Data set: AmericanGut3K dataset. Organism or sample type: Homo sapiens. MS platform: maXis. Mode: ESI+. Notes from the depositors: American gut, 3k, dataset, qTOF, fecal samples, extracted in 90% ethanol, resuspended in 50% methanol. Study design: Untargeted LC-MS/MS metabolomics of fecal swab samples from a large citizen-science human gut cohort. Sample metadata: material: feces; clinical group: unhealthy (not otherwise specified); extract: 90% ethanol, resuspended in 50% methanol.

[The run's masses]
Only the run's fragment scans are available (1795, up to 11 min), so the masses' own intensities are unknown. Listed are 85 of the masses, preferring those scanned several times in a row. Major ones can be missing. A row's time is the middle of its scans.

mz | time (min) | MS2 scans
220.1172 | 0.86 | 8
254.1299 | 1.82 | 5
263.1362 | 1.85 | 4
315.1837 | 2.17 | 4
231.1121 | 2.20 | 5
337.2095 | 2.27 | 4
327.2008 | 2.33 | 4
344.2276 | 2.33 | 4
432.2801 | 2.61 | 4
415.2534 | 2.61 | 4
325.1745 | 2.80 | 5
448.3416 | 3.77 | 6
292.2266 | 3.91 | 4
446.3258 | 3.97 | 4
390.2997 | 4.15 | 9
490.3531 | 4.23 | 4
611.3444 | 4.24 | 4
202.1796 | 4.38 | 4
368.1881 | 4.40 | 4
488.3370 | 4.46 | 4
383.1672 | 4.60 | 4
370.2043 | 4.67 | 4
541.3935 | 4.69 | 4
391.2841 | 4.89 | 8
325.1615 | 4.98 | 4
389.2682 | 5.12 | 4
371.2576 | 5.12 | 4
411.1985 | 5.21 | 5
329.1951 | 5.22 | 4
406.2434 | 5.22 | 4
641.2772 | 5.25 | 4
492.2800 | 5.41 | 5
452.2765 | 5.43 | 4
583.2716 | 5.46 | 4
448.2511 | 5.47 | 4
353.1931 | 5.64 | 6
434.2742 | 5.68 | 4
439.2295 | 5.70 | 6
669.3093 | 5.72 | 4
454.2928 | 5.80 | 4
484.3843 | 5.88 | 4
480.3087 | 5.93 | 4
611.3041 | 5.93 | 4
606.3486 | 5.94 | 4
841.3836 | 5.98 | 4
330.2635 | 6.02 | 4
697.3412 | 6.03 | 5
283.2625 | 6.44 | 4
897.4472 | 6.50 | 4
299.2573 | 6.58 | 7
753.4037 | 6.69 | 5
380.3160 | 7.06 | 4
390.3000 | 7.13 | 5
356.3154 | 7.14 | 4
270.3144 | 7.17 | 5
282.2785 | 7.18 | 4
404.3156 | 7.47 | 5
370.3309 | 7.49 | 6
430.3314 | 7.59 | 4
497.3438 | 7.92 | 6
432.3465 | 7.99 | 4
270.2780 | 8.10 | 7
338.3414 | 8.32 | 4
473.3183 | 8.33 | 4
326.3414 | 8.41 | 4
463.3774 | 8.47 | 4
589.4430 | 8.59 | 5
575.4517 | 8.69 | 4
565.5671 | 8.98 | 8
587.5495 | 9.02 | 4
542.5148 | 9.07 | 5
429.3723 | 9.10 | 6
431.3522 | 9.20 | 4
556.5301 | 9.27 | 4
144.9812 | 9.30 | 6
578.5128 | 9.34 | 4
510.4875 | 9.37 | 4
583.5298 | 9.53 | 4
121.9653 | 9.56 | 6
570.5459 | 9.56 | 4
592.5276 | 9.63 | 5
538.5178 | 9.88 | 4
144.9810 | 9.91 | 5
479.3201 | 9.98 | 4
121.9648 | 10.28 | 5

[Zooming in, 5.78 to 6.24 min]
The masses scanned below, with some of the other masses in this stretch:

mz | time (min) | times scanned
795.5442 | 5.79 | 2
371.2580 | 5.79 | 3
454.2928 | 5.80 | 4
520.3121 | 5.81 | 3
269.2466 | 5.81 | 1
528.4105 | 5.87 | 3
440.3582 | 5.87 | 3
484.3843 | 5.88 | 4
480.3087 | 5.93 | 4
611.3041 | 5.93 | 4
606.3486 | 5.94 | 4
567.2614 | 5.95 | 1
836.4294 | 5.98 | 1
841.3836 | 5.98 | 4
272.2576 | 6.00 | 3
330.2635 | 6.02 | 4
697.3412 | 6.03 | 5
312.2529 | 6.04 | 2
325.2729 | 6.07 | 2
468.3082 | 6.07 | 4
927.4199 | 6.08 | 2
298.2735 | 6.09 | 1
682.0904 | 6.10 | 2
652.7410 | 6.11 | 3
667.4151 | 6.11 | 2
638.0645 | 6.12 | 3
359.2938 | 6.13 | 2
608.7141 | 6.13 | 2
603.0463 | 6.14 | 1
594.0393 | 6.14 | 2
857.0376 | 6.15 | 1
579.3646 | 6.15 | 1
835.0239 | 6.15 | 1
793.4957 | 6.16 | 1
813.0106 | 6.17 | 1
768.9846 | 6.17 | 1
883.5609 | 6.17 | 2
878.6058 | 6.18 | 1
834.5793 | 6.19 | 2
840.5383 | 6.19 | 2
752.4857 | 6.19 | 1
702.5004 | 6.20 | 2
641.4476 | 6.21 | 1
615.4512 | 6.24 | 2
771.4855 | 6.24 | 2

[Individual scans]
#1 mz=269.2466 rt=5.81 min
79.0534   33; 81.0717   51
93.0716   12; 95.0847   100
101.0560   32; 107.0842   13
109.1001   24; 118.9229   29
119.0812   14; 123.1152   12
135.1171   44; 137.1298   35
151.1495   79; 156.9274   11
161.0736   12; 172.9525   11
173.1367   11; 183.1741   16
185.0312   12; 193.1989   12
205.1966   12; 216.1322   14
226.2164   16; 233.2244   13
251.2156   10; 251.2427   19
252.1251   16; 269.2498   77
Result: Best ion formula, uncertain: C17H33O2+.

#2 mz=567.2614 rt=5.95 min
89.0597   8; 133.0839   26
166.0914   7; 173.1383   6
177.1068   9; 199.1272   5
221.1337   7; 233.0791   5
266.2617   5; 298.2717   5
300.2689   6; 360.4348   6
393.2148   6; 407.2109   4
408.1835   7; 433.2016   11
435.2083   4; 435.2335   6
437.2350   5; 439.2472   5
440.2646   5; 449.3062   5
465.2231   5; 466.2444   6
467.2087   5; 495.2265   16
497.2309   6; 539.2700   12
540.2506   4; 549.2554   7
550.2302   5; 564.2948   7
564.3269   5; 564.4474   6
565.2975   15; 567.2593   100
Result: Neutral losses: HCN to 540.2506. Small ions: 89.0597 C4H9O2+. Often a marker: 89.0597 (polyethylene glycol unit); isomers are possible.

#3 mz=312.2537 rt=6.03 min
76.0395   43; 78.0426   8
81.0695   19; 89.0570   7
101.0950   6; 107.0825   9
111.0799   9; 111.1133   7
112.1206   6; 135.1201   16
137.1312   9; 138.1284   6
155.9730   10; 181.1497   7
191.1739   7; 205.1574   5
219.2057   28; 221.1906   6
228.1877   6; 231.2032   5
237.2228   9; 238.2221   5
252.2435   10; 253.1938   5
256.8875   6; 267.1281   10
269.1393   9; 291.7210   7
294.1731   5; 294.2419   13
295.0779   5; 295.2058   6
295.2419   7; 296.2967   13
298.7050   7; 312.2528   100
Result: Composition C18H34NO3+; not identified further.

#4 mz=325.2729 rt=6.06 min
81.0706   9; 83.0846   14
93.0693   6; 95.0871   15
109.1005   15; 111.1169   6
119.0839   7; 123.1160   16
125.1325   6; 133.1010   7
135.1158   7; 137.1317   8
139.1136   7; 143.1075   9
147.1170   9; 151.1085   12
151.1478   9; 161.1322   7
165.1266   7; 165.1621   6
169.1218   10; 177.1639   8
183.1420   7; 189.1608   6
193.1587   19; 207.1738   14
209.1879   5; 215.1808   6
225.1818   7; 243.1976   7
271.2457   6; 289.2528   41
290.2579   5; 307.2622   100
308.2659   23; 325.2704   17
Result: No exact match. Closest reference: FA 18:2;O ([M+H]+ 297.2424), shifted by +28.0313 (+C2H4). Formula C20H36O3, [M+H]+. The formula is firmer than the structure.
Assigned peaks:
- 325.2704 = precursor
- 307.2622 = C20H35O2+
- 289.2528 = C20H33O+
- 207.1738 = C14H23O+
- 193.1587 = C13H21O+
- 177.1639 = C13H21+
- 169.1218 = C10H17O2+
- 165.1266 = C11H17O+
- 161.1322 = C12H17+
- 151.1478 = C11H19+
- 147.1170 = C11H15+
- 137.1317 = C10H17+
- 135.1158 = C10H15+
- 133.1010 = C10H13+
- 125.1325 = C9H17+
- 123.1160 = C9H15+
- 111.1169 = C8H15+
- 109.1005 = C8H13+
- 93.0693 = C7H9+
- 83.0846 = C6H11+
- 81.0706 = C6H9+

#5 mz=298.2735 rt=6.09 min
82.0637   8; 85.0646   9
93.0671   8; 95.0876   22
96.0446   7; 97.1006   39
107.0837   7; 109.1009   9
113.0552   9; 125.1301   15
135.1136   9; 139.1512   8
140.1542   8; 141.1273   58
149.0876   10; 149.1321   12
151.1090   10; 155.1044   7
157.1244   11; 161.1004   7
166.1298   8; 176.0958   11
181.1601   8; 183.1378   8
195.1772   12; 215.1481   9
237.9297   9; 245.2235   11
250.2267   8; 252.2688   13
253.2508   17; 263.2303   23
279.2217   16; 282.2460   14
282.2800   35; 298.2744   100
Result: Composition C18H36NO2+; not identified further.

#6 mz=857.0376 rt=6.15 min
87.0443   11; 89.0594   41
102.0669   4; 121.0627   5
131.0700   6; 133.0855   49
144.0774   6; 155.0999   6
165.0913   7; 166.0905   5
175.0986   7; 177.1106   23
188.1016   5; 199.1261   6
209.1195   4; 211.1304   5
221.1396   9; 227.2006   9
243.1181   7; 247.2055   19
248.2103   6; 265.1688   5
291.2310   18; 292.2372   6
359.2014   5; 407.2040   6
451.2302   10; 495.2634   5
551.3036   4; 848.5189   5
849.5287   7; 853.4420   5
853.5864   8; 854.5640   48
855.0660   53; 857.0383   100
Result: Small ions: 165.0913 C10H13O2+, 133.0855 C6H13O3+, 131.0700 C6H11O3+, 89.0594 C4H9O2+, 87.0443 C4H7O2+. Often a marker: 133.0855 (polyethylene glycol unit), 89.0594 (polyethylene glycol unit); isomers are possible.

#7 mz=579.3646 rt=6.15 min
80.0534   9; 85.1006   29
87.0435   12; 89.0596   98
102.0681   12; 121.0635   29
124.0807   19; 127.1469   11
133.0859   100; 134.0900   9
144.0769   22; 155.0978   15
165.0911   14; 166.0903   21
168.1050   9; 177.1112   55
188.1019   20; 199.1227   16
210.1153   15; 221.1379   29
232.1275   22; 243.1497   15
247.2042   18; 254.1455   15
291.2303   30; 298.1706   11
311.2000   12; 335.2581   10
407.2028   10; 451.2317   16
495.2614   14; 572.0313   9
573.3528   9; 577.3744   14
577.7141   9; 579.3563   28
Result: Small ions: 165.0911 C10H13O2+, 133.0859 C6H13O3+, 89.0596 C4H9O2+, 87.0435 C4H7O2+, 85.1006 C6H13+. Often a marker: 133.0859 (polyethylene glycol unit), 89.0596 (polyethylene glycol unit); isomers are possible.

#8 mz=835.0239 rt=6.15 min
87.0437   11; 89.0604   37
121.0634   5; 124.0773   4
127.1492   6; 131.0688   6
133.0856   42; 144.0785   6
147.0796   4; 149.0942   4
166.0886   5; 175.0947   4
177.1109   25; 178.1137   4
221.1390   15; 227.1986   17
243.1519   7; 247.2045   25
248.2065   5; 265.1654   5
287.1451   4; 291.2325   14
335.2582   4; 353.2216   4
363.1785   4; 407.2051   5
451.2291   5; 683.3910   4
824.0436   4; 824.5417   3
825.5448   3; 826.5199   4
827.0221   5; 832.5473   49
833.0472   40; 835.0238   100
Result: Small ions: 133.0856 C6H13O3+, 87.0437 C4H7O2+. Often a marker: 133.0856 (polyethylene glycol unit); isomers are possible.

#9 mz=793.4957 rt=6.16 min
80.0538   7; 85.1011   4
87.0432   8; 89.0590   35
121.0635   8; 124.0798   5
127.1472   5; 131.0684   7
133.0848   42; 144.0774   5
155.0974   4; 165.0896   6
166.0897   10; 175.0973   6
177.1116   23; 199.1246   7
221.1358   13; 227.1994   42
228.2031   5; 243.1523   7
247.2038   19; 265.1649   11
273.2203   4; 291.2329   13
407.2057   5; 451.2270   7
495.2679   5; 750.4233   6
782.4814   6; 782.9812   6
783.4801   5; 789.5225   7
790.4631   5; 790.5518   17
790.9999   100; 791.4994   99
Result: Small ions: 127.1472 C9H19+, 89.0590 C4H9O2+, 87.0432 C4H7O2+. Often a marker: 89.0590 (polyethylene glycol unit); isomers are possible.

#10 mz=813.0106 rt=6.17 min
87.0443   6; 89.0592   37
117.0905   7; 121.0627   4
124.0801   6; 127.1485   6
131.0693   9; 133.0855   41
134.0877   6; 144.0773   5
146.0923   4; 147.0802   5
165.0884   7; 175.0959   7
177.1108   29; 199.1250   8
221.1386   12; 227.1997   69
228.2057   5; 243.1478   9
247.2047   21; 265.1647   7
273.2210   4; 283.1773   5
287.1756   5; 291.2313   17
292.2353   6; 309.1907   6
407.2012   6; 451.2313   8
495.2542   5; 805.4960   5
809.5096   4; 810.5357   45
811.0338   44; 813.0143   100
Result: Small ions: 133.0855 C6H13O3+, 127.1485 C9H19+, 89.0592 C4H9O2+, 87.0443 C4H7O2+. Often a marker: 133.0855 (polyethylene glycol unit), 89.0592 (polyethylene glycol unit); isomers are possible.

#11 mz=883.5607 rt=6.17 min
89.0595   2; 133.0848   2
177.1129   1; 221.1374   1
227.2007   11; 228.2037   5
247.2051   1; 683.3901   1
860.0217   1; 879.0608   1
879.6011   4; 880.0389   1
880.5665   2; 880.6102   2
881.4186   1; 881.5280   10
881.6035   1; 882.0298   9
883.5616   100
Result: [M+Na]+ of C42H84O17; a weak lead is CCCCCCCCCCCC(=O)OCCOCCOCCOCCOCCOCCOCCOCCOCCOCCOCCOCCOCCOCCOCCO or something close to it.

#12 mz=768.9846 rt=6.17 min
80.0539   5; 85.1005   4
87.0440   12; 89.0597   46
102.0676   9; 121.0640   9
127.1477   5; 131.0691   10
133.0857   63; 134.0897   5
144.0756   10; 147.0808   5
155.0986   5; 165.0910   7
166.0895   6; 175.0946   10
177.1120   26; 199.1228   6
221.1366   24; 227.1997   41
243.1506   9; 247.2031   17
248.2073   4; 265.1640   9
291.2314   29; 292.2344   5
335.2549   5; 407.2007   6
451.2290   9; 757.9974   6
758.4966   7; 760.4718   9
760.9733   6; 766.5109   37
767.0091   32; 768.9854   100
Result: Small ions: 165.0910 C10H13O2+, 144.0756 C5H10N3O2+, 133.0857 C6H13O3+, 127.1477 C9H19+, 89.0597 C4H9O2+, 87.0440 C4H7O2+, 85.1005 C6H13+. Often a marker: 133.0857 (polyethylene glycol unit), 89.0597 (polyethylene glycol unit); isomers are possible.

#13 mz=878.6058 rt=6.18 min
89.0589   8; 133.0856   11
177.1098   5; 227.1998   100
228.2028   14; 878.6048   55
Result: Appears at about the same time as scan 11, and the two masses fit one molecule, C42H84O17, as [M+Na]+ there and [M+NH4]+ here. [M+NH4]+ of C42H84O17; probably CCCCCCCCCCCC(=O)OCCOCCOCCOCCOCCOCCOCCOCCOCCOCCOCCOCCOCCOCCOCCO or a near isomer. (p = 0.76). Class: Fatty Acyls.
Assigned peaks:
- 878.6048 = precursor
- 227.1998 = C14H27O2+
- 133.0856 = C6H13O3+
- 89.0589 = C4H9O2+

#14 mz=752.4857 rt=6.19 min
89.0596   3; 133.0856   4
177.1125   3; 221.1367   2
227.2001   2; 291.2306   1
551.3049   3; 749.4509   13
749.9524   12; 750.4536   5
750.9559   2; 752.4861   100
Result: Small ions: 133.0856 C6H13O3+, 89.0596 C4H9O2+. Often a marker: 133.0856 (polyethylene glycol unit), 89.0596 (polyethylene glycol unit); isomers are possible.

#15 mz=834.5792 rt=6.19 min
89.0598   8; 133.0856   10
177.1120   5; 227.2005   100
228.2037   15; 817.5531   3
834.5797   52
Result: [M+NH4]+ of C40H80O16; probably CCCCCCCCCCCC(=O)OCCOCCOCCOCCOCCOCCOCCOCCOCCOCCOCCOCCOCCOCCO or a near isomer. (p = 0.76). Class: Fatty Acyls.
Assigned peaks:
- 834.5797 = precursor
- 227.2005 = C14H27O2+
- 177.1120 = C8H17O4+
- 133.0856 = C6H13O3+
- 89.0598 = C4H9O2+

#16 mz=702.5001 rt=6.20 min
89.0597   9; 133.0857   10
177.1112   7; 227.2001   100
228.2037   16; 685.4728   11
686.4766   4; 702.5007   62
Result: [M+NH4]+ of C34H68O13; probably CCCCCCCCCCCC(=O)OCCOCCOCCOCCOCCOCCOCCOCCOCCOCCOCCO or a near isomer. (p = 0.75).
Assigned peaks:
- 702.5007 = precursor
- 685.4728 = C34H69O13+
- 227.2001 = C14H27O2+
- 177.1112 = C8H17O4+
- 133.0857 = C6H13O3+
- 89.0597 = C4H9O2+

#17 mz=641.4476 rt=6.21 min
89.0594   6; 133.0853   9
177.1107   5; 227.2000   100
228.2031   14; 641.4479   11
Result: [M+H]+ of C32H64O12; probably CCCCCCCCCCCC(=O)OCCOCCOCCOCCOCCOCCOCCOCCOCCOCCO or a near isomer. (p = 0.78).
Assigned peaks:
- 641.4479 = precursor
- 227.2000 = C14H27O2+
- 177.1107 = C8H17O4+
- 133.0853 = C6H13O3+
- 89.0594 = C4H9O2+

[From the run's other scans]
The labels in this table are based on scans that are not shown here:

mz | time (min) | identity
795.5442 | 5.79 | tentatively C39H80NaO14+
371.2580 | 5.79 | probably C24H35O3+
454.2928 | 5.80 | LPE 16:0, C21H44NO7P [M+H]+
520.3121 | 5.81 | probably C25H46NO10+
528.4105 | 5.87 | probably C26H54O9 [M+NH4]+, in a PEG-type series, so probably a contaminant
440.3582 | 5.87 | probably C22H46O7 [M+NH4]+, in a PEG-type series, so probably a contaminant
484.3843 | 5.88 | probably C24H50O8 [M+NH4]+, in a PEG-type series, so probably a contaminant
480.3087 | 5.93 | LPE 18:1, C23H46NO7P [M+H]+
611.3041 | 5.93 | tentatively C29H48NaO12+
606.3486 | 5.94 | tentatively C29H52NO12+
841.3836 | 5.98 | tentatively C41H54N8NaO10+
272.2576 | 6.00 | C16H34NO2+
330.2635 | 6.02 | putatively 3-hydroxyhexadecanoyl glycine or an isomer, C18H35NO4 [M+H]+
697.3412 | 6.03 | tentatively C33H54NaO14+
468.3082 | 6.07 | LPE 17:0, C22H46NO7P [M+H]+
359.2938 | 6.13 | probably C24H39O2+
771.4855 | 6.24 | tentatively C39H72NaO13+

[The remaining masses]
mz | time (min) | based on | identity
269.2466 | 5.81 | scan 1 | tentatively C17H33O2+
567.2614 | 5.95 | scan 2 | not assigned
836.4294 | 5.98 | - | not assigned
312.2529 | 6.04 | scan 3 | probably C18H34NO3+
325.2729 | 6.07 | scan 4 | probably C20H36O3 [M+H]+
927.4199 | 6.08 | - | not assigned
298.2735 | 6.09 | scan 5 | probably C18H36NO2+
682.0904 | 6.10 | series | likely a PEG-type polymer or detergent, one of a series with steps of C2H4O
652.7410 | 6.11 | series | likely a PEG-type polymer or detergent, one of a series with steps of C2H4O
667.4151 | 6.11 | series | likely a PEG-type polymer or detergent, one of a series with steps of C2H4O
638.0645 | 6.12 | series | likely a PEG-type polymer or detergent, one of a series with steps of C2H4O
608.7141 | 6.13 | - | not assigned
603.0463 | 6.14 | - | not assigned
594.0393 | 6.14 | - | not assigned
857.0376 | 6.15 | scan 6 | not assigned
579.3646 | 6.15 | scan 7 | not assigned
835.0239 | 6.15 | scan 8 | not assigned
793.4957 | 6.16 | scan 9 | not assigned
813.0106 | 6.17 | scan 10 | not assigned
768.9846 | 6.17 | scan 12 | not assigned
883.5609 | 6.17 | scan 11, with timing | probably [M+Na]+ of the molecule that gives 878.6058 (C42H84O17), usually a lab contaminant
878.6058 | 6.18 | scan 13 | likely CCCCCCCCCCCC(=O)OCCOCCOCCOCCOCCOCCOCCOCCOCCOCCOCCOCCOCCOCCOCCO or an isomer, C42H84O17 [M+NH4]+, usually a lab contaminant
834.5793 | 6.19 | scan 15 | likely CCCCCCCCCCCC(=O)OCCOCCOCCOCCOCCOCCOCCOCCOCCOCCOCCOCCOCCOCCO or an isomer, C40H80O16 [M+NH4]+, usually a lab contaminant
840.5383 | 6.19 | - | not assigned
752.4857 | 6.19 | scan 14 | not assigned
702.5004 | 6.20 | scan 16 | likely CCCCCCCCCCCC(=O)OCCOCCOCCOCCOCCOCCOCCOCCOCCOCCOCCO or an isomer, C34H68O13 [M+NH4]+, usually a lab contaminant
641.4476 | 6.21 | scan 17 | likely CCCCCCCCCCCC(=O)OCCOCCOCCOCCOCCOCCOCCOCCOCCOCCO or an isomer, C32H64O12 [M+H]+, usually a lab contaminant
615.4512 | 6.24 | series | likely a PEG-type polymer or detergent, one of a series with steps of C2H4O

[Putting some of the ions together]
- At 6.18 min, 2 masses probably come from one molecule, likely CCCCCCCCCCCC(=O)OCCOCCOCCOCCOCCOCCOCCOCCOCCOCCOCCOCCOCCOCCOCCO or an isomer (C42H84O17), usually a lab contaminant: 878.6058 [M+NH4]+ and 883.5609 [M+Na]+.